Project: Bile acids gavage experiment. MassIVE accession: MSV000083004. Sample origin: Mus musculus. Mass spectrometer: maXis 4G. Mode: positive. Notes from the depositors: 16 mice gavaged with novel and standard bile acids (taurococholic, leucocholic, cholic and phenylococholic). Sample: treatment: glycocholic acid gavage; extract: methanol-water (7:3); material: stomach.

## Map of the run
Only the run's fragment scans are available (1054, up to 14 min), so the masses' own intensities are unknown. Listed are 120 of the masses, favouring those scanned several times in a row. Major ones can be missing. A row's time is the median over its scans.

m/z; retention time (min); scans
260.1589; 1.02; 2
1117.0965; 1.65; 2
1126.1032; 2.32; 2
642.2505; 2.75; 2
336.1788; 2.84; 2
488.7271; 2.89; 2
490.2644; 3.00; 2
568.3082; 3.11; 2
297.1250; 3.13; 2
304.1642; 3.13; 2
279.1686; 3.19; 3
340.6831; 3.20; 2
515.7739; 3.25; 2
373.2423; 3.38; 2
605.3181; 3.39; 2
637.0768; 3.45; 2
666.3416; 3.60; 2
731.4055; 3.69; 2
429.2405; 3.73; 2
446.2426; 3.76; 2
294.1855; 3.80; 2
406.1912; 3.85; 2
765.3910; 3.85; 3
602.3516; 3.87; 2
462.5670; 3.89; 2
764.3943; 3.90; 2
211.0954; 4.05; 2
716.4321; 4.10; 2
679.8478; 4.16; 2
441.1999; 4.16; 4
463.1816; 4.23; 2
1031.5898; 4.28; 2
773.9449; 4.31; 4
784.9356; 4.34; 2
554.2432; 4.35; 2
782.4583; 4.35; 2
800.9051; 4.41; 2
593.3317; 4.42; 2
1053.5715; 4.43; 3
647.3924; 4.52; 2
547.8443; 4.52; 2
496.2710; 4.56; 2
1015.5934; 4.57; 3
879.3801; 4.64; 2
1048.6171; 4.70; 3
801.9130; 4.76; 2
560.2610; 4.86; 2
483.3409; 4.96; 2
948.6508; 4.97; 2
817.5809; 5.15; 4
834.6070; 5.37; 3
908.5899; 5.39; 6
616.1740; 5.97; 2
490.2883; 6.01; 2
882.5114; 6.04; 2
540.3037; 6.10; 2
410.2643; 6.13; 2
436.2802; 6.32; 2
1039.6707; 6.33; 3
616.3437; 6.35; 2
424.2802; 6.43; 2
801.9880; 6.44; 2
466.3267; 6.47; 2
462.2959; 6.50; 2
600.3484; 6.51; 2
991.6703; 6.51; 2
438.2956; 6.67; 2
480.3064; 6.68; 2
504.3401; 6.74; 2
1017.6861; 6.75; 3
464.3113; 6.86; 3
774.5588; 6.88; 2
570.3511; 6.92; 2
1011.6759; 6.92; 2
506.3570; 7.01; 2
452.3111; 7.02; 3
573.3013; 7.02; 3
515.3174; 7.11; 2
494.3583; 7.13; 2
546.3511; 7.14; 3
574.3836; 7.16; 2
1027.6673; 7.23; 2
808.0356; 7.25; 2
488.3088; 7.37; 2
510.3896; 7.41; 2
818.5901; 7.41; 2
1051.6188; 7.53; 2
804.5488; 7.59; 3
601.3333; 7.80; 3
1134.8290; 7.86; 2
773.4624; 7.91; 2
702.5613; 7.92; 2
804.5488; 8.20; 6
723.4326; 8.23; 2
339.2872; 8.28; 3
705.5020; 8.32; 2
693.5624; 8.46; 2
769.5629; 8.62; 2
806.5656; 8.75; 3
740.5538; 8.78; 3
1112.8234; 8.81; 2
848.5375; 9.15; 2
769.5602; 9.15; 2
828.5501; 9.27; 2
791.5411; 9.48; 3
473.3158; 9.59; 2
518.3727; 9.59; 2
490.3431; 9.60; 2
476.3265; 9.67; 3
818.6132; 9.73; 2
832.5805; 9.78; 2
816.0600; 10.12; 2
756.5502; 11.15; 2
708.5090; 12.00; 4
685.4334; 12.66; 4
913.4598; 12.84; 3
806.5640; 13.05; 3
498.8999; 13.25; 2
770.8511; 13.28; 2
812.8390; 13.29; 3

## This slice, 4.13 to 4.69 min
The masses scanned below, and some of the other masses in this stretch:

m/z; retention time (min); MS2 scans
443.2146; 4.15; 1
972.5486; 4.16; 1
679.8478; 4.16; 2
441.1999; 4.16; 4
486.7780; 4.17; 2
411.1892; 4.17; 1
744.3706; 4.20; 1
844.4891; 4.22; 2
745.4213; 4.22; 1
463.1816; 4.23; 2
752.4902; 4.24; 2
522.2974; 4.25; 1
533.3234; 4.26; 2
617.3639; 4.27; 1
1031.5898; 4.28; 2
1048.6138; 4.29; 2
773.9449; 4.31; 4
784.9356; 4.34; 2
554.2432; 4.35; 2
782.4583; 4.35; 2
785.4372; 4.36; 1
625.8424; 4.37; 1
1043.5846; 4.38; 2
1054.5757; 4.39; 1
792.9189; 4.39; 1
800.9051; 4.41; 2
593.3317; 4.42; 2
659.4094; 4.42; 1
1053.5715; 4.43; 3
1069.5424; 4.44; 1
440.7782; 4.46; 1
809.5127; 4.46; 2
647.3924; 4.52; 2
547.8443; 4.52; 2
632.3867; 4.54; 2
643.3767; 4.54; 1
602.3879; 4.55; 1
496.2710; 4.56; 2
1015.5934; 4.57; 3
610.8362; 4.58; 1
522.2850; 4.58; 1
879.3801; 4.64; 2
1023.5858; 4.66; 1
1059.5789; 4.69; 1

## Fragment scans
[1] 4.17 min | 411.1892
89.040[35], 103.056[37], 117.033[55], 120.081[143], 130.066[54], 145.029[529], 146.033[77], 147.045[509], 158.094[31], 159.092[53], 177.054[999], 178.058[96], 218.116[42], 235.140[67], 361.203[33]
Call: [M+H]+ of C23H26N2O5, probably COc1cc(C=CC(=O)NCCCCNC(=O)C=Cc2ccc(O)cc2)ccc1O. Likely class: Cinnamic acids and derivatives.
Peak assignments: 117.033: C8H5O+; 120.081: C8H10N+; 130.066: C9H8N+; 145.029: C9H5O2+; 147.045: C9H7O2+ coumaroyl acylium; 159.092: C10H11N2+; 177.054: C10H9O3+ feruloyl acylium
Chance of each structure for C23H26N2O5 [M+H]+: 0.70 COc1cc(C=CC(=O)NCCCCNC(=O)C=Cc2ccc(O)cc2)ccc1O; 0.04 Coumaroyl feruloylputrescine, COc1cc(C=CC(=O)N(CCCCN)C(=O)C=Cc2ccc(O)cc2)ccc1O; 0.26 not listed

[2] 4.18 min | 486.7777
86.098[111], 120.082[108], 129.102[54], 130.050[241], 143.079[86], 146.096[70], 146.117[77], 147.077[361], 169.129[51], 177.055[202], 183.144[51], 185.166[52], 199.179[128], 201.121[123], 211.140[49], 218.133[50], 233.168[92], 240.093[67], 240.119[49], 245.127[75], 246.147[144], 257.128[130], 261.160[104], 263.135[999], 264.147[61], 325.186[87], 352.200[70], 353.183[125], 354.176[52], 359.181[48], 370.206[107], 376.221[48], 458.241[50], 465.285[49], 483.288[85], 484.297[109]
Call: Fragments with one fitting formula: 146.096 C10H12N+, 130.050 C5H8NO3+, 120.082 C8H10N+. No formula scored well. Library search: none.

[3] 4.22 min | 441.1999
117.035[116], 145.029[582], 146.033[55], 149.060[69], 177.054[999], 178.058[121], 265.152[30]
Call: [M+H]+ of C24H28N2O6. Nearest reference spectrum Diferuloyl putrescine, C(CCNC(=O)C=Cc1ccc(O)c(OC)c1)CNC(=O)C=Cc1ccc(O)c(OC)c1; the fit is partial, so an isomer is as likely. Belongs to Phenols.
Peak assignments: 145.029: C9H5O2+; 149.060: C9H9O2+; 177.054: C10H9O3+

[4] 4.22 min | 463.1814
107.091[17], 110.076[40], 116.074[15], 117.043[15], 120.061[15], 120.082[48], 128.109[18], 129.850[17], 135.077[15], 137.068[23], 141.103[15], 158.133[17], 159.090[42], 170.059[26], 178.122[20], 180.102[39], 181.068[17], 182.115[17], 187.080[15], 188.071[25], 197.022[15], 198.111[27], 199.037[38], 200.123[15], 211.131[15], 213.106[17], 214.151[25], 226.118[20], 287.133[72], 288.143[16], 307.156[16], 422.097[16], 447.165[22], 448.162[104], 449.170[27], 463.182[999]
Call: Appears at about the same time as scan 3, and the two masses fit one molecule, C24H28N2O6, as [M+H]+ there and [M+Na]+ here. Tentatively Diferuloyl putrescine, COc1cc(C=CC(=O)NCCCCNC(=O)C=Cc2ccc(O)c(OC)c2)ccc1O or a related isomer (C24H28N2O6, [M+Na]+). This ion alone may not settle the call.
Peak assignments: 117.043: C5H6N2Na+; 137.068: C5H10N2NaO+; 141.103: C7H13N2O+; 159.090: C8H12N2Na+; 170.059: C11H8NO+; 178.122: C11H16NO+; 180.102: C10H14NO2+; 182.115: C8H17NNaO2+; 188.071: C11H10NO2+; 197.022: C10H6NaO3+; 198.111: C8H17NNaO3+; 199.037: C10H8NaO3+; 211.131: C10H20NaO3+; 307.156: C17H23O5+; 447.165: C24H26NNaO6+•; 448.162: C23H25N2NaO6+•; 449.170: C23H26N2NaO6+; 463.182: precursor

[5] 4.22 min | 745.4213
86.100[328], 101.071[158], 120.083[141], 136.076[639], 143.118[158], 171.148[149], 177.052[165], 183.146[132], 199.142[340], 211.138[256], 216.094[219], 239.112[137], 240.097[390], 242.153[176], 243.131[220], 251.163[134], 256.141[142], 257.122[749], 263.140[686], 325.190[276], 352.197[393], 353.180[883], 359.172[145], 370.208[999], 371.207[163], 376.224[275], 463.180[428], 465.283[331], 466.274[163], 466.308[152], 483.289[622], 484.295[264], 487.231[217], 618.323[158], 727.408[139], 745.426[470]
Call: Fragments with one fitting formula: 143.118 C7H15N2O+, 136.076 C8H10NO+, 101.071 C4H9N2O+. Tentative formulas, best first: C36H57N8O9+, score 0.11. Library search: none.

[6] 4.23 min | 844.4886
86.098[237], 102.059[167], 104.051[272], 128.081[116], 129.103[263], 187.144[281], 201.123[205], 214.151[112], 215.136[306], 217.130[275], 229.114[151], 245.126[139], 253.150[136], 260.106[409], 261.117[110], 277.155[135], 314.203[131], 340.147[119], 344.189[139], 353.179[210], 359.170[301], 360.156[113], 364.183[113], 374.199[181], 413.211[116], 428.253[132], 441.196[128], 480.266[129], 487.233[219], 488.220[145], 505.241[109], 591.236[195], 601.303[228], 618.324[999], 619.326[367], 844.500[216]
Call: Fragments with one fitting formula: 129.103 C6H13N2O+. No formula scored well. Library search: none.

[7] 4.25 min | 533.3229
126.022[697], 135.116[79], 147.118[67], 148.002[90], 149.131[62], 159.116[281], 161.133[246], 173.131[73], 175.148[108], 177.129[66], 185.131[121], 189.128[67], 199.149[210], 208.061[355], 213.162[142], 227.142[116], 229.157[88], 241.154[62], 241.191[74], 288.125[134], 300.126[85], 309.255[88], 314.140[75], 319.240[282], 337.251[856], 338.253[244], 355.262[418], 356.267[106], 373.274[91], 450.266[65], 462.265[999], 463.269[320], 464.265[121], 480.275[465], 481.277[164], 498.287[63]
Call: Tentatively taurohyocholic acid, CC(CCC(=O)NCCS(=O)(=O)O)C1CCC2C3C(O)C(O)C4CC(O)CCC4(C)C3CCC12C (C26H45NO7S, [M+NH4]+). Likely class: Steroids and steroid derivatives.
Peak assignments: 126.022: C2H8NO3S+; 135.116: C10H15+; 147.118: C11H15+; 159.116: C12H15+; 161.133: C12H17+; 175.148: C13H19+; 189.128: C13H17O+; 199.149: C15H19+; 208.061: C10H10NO4+; 227.142: C16H19O+; 241.154: C12H21N2O3+; 241.191: C13H25N2O2+; 288.125: C16H18NO4+; 300.126: C14H22NO4S+; 309.255: C18H33N2O2+; 355.262: C24H35O2+; 373.274: C24H37O3+; 450.266: C25H40NO4S+; 464.265: C22H42NO7S+; 498.287: C26H44NO6S+
Chance of each structure for C26H45NO7S [M+NH4]+: 0.67 taurohyocholic acid, CC(CCC(=O)NCCS(=O)(=O)O)C1CCC2C3C(O)C(O)C4CC(O)CCC4(C)C3CCC12C; 0.05 CC(CCC(=O)NCCS(=O)(=O)O)C1CCC2C3(O)CCC4CC(O)CCC4(C)C3CC(O)C12C; 0.28 not listed

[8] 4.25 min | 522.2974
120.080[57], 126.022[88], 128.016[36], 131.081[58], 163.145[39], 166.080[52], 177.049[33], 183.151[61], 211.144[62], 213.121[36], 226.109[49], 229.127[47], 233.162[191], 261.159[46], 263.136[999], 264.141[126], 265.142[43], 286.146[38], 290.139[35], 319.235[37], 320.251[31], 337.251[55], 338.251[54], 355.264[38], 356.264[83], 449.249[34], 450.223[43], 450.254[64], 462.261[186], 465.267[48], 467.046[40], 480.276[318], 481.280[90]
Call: Fragments with one fitting formula: 131.081 C5H11N2O2+, 120.080 C8H10N+. No formula scored well. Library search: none.

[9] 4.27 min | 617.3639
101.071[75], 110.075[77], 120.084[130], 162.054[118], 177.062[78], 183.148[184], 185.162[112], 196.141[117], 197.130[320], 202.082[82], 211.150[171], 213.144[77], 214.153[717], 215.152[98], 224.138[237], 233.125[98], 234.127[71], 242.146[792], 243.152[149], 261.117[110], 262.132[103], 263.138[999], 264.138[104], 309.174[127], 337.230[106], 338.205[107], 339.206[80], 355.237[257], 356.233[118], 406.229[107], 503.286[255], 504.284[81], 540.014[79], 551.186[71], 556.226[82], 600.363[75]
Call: Ion C31H49N6O7+, likely [M+H]+ of C31H48N6O7; structure open. Likely class: Polypeptides. This scan alone may not settle the call.
Peak assignments: 101.071: C4H9N2O+; 177.062: C4H9N4O4+; 196.141: C5H18N5O3+; 202.082: C7H12N3O4+; 233.125: C8H17N4O4+; 234.127: C17H16N+; 242.146: C6H20N5O5+; 262.132: C14H18N2O3+•; 309.174: C20H23NO2+•; 339.206: C21H27N2O2+; 355.237: C22H31N2O2+; 356.233: C21H30N3O2+; 406.229: C16H32N5O7+; 503.286: C26H39N4O6+

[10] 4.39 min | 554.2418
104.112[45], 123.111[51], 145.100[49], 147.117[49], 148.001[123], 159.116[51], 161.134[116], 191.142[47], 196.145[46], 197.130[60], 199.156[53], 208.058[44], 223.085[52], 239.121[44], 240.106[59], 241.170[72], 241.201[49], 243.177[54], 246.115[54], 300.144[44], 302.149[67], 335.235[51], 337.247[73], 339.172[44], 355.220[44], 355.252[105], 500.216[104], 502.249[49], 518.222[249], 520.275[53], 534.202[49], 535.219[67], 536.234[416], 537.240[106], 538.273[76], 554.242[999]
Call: Mass differences fit H2O to 536.234, 2 H2O to 518.222. Fragments with one fitting formula: 159.116 C12H15+, 147.117 C11H15+. No formula scored well. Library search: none.

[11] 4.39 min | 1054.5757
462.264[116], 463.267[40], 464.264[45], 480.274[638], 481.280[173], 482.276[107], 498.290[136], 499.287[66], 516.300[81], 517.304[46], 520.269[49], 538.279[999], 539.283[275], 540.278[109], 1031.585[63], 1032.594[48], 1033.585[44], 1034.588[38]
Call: The ion is C52H90N2NaO14S2+. What was isolated is the M+1 isotope of that ion.

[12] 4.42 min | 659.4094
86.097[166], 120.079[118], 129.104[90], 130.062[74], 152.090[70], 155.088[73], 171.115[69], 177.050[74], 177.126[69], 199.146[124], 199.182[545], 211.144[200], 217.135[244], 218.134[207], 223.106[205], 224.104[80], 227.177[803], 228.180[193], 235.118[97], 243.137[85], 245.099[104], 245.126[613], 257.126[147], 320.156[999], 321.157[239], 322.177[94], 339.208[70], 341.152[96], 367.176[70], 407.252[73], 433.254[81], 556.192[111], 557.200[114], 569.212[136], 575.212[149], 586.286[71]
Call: Tentative composition C34H55N6O7+.
Peak assignments: 86.097: C5H12N+; 199.182: C11H23N2O+; 211.144: C11H19N2O2+; 227.177: C12H23N2O2+; 243.137: C16H19O2+; 245.099: C7H13N6O4+; 320.156: C11H22N5O6+; 322.177: C16H24N3O4+; 339.208: C21H27N2O2+; 407.252: C17H35N4O7+; 433.254: C21H33N6O4+
Chance of each structure for C34H54N6O7 [M+H]+: 0.12 CCC(C)C(N)C(=O)NC(CC(C)C)C(=O)NC(C(=O)N1CCCC1C(=O)NC(Cc1ccccc1)C(=O)NCC(=O)O)C(C)CC (in silico); 0.88 not listed

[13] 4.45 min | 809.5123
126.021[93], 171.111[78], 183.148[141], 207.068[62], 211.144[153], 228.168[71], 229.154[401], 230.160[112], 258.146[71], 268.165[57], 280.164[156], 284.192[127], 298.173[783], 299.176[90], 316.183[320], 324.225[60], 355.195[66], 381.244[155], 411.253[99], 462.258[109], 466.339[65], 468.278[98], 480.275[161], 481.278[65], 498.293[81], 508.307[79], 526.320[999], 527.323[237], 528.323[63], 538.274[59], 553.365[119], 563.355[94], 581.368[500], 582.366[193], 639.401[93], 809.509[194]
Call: Tentative composition C39H69N8O10+.
Peak assignments: 211.144: C11H19N2O2+; 229.154: C11H21N2O3+; 316.183: C9H26N5O7+; 324.225: C12H30N5O5+; 480.275: C18H38N7O8+; 498.293: C23H40N5O7+; 508.307: C20H42N7O8+; 526.320: C20H44N7O9+; 538.274: C26H40N3O9+; 582.366: C31H52NO9+; 809.509: precursor

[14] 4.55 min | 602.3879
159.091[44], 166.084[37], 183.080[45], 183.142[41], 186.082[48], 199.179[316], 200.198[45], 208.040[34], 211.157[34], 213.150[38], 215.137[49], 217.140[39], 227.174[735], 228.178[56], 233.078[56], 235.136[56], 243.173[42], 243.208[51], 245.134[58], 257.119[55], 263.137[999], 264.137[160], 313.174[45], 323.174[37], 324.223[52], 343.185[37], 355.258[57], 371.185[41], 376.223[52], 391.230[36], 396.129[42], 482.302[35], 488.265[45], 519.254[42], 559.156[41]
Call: Ion C32H52N5O6+, likely [M+H]+ of C32H51N5O6; structure open. Likely class: Polypeptides.
Peak assignments: 183.080: C13H11O+; 233.078: C8H13N2O6+; 243.208: C13H27N2O2+; 245.134: C19H17+; 324.223: C12H30N5O5+; 355.258: C19H35N2O4+; 371.185: C22H27O5+; 376.223: C20H30N3O4+
Chance of each structure for C32H51N5O6 [M+H]+: 0.11 CCC(C)C(N)C(=O)NC(C(=O)NC(C(=O)N1CCCC1C(=O)NC(Cc1ccccc1)C(=O)O)C(C)CC)C(C)CC (in silico); 0.89 not listed

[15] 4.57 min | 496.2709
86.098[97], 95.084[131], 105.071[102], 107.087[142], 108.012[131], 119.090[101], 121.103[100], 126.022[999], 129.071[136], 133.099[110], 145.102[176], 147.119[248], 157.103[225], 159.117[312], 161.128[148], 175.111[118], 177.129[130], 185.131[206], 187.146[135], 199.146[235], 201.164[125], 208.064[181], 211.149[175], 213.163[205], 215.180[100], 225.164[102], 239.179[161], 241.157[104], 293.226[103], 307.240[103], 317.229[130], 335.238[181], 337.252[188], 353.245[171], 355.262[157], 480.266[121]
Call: Ion C26H42NO6S+, likely [M+H]+ of C26H41NO6S; structure open. Likely class: Steroids and steroid derivatives.
Peak assignments: 108.012: C2H6NO2S+; 119.090: C6H15S+; 126.022: C2H8NO3S+; 145.102: C11H13+; 159.117: C12H15+; 201.164: C15H21+; 208.064: C7H14NO4S+; 211.149: C16H19+; 213.163: C16H21+; 215.180: C16H23+; 225.164: C17H21+; 239.179: C18H23+; 293.226: C22H29+; 317.229: C21H33S+; 335.238: C24H31O+; 337.252: C24H33O+; 355.262: C24H35O2+

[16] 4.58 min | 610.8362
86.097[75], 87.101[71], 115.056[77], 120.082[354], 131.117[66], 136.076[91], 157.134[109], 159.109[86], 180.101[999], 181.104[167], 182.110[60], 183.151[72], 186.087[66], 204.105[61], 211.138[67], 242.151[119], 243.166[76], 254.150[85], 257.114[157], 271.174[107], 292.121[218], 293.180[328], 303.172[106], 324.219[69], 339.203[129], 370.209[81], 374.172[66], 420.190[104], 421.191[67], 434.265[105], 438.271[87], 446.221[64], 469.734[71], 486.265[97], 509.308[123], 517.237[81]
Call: Fragments with one fitting formula: 157.134 C8H17N2O+, 136.076 C8H10NO+. No formula scored well. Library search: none.

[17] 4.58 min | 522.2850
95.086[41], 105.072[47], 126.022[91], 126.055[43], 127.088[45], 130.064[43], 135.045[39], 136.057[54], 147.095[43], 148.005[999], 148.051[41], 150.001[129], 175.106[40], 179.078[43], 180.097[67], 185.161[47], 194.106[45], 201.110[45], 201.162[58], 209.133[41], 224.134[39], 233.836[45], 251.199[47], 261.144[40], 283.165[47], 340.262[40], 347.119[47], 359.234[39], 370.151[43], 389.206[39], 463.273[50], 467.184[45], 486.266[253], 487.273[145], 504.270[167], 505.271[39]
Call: The ion is C26H45NNaO6S+. Likely class: Steroids and steroid derivatives.
Peak assignments: 95.086: C7H11+; 126.022: C2H8NO3S+; 126.055: C6H8NO2+; 148.005: C2H7NNaO3S+; 201.110: C8H18NaO4+; 251.199: C14H28NaO2+
Chance of each structure for C26H45NO6S [M+Na]+: 0.11 Taurodeoxycholic acid, CC(CCC(=O)NCCS(=O)(=O)O)C1CCC2C3CCC4CC(O)CCC4(C)C3CC(O)C12C; 0.89 not listed

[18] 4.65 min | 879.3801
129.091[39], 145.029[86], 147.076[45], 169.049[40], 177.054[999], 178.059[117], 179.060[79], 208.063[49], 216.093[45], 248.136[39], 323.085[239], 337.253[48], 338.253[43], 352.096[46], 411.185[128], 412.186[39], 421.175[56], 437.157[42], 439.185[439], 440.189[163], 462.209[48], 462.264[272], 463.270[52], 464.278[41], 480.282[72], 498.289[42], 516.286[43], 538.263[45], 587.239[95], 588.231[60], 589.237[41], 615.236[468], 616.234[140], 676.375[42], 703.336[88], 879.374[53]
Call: Tentative composition C48H55N4O12+.
Peak assignments: 145.029: C9H5O2+; 147.076: C5H11N2O3+; 169.049: C8H9O4+; 177.054: C10H9O3+; 337.253: C24H33O+; 338.253: C16H36NO6+; 352.096: C23H14NO3+; 421.175: C24H25N2O5+; 437.157: C20H25N2O9+; 480.282: C22H42NO10+; 516.286: C31H38N3O4+; 616.234: C38H34NO7+; 676.375: C42H50N3O5+; 879.374: precursor

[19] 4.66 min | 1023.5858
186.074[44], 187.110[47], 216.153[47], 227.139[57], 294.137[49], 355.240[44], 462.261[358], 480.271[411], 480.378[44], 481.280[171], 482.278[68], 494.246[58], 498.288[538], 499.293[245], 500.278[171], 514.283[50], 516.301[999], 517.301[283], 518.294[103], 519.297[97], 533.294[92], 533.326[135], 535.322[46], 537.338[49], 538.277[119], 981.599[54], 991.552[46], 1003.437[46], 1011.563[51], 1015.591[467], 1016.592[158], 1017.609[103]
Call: Tentative composition C52H90N2NaO12S2+. What was isolated is the M+2 isotope of that ion.

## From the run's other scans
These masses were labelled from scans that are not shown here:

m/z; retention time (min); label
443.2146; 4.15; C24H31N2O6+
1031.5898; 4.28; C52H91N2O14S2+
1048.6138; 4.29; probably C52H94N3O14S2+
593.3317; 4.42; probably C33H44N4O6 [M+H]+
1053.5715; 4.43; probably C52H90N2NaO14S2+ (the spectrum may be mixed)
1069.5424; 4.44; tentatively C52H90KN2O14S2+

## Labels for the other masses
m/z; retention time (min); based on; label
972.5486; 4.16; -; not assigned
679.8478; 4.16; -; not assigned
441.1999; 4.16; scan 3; tentatively Diferuloyl putrescine or an isomer, C24H28N2O6 [M+H]+
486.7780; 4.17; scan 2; not assigned
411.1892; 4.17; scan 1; likely COc1cc(C=CC(=O)NCCCCNC(=O)C=Cc2ccc(O)cc2)ccc1O, C23H26N2O5 [M+H]+
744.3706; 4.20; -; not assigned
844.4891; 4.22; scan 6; not assigned
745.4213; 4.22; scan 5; not assigned
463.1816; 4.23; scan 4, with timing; probably [M+Na]+ of the molecule that gives 441.1999 (tentatively Diferuloyl putrescine or an isomer)
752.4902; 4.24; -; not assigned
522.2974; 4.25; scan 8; not assigned
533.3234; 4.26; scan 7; tentatively taurohyocholic acid, C26H45NO7S [M+NH4]+
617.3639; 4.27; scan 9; probably C31H48N6O7 [M+H]+
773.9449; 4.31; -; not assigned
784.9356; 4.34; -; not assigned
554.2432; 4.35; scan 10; not assigned
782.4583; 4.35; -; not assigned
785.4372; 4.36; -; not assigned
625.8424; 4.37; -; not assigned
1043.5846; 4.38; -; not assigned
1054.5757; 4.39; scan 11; perhaps an isotope peak of C52H90N2NaO14S2+
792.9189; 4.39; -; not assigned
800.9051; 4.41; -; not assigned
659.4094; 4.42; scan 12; tentatively C34H55N6O7+
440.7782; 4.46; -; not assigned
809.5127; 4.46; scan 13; tentatively C39H69N8O10+
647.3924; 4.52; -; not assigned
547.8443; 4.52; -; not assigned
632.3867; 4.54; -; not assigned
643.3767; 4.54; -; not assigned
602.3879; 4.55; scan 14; probably C32H51N5O6 [M+H]+
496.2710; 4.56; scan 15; probably C26H41NO6S [M+H]+
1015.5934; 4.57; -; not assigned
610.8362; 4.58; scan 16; not assigned
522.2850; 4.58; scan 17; C26H45NNaO6S+
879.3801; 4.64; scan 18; tentatively C48H55N4O12+
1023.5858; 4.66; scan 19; perhaps an isotope peak of C52H90N2NaO12S2+
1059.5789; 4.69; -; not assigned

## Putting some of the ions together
- At 4.16 min, 2 masses probably come from one molecule, tentatively Diferuloyl putrescine or an isomer (C24H28N2O6): 441.1999 [M+H]+ and 463.1816 [M+Na]+.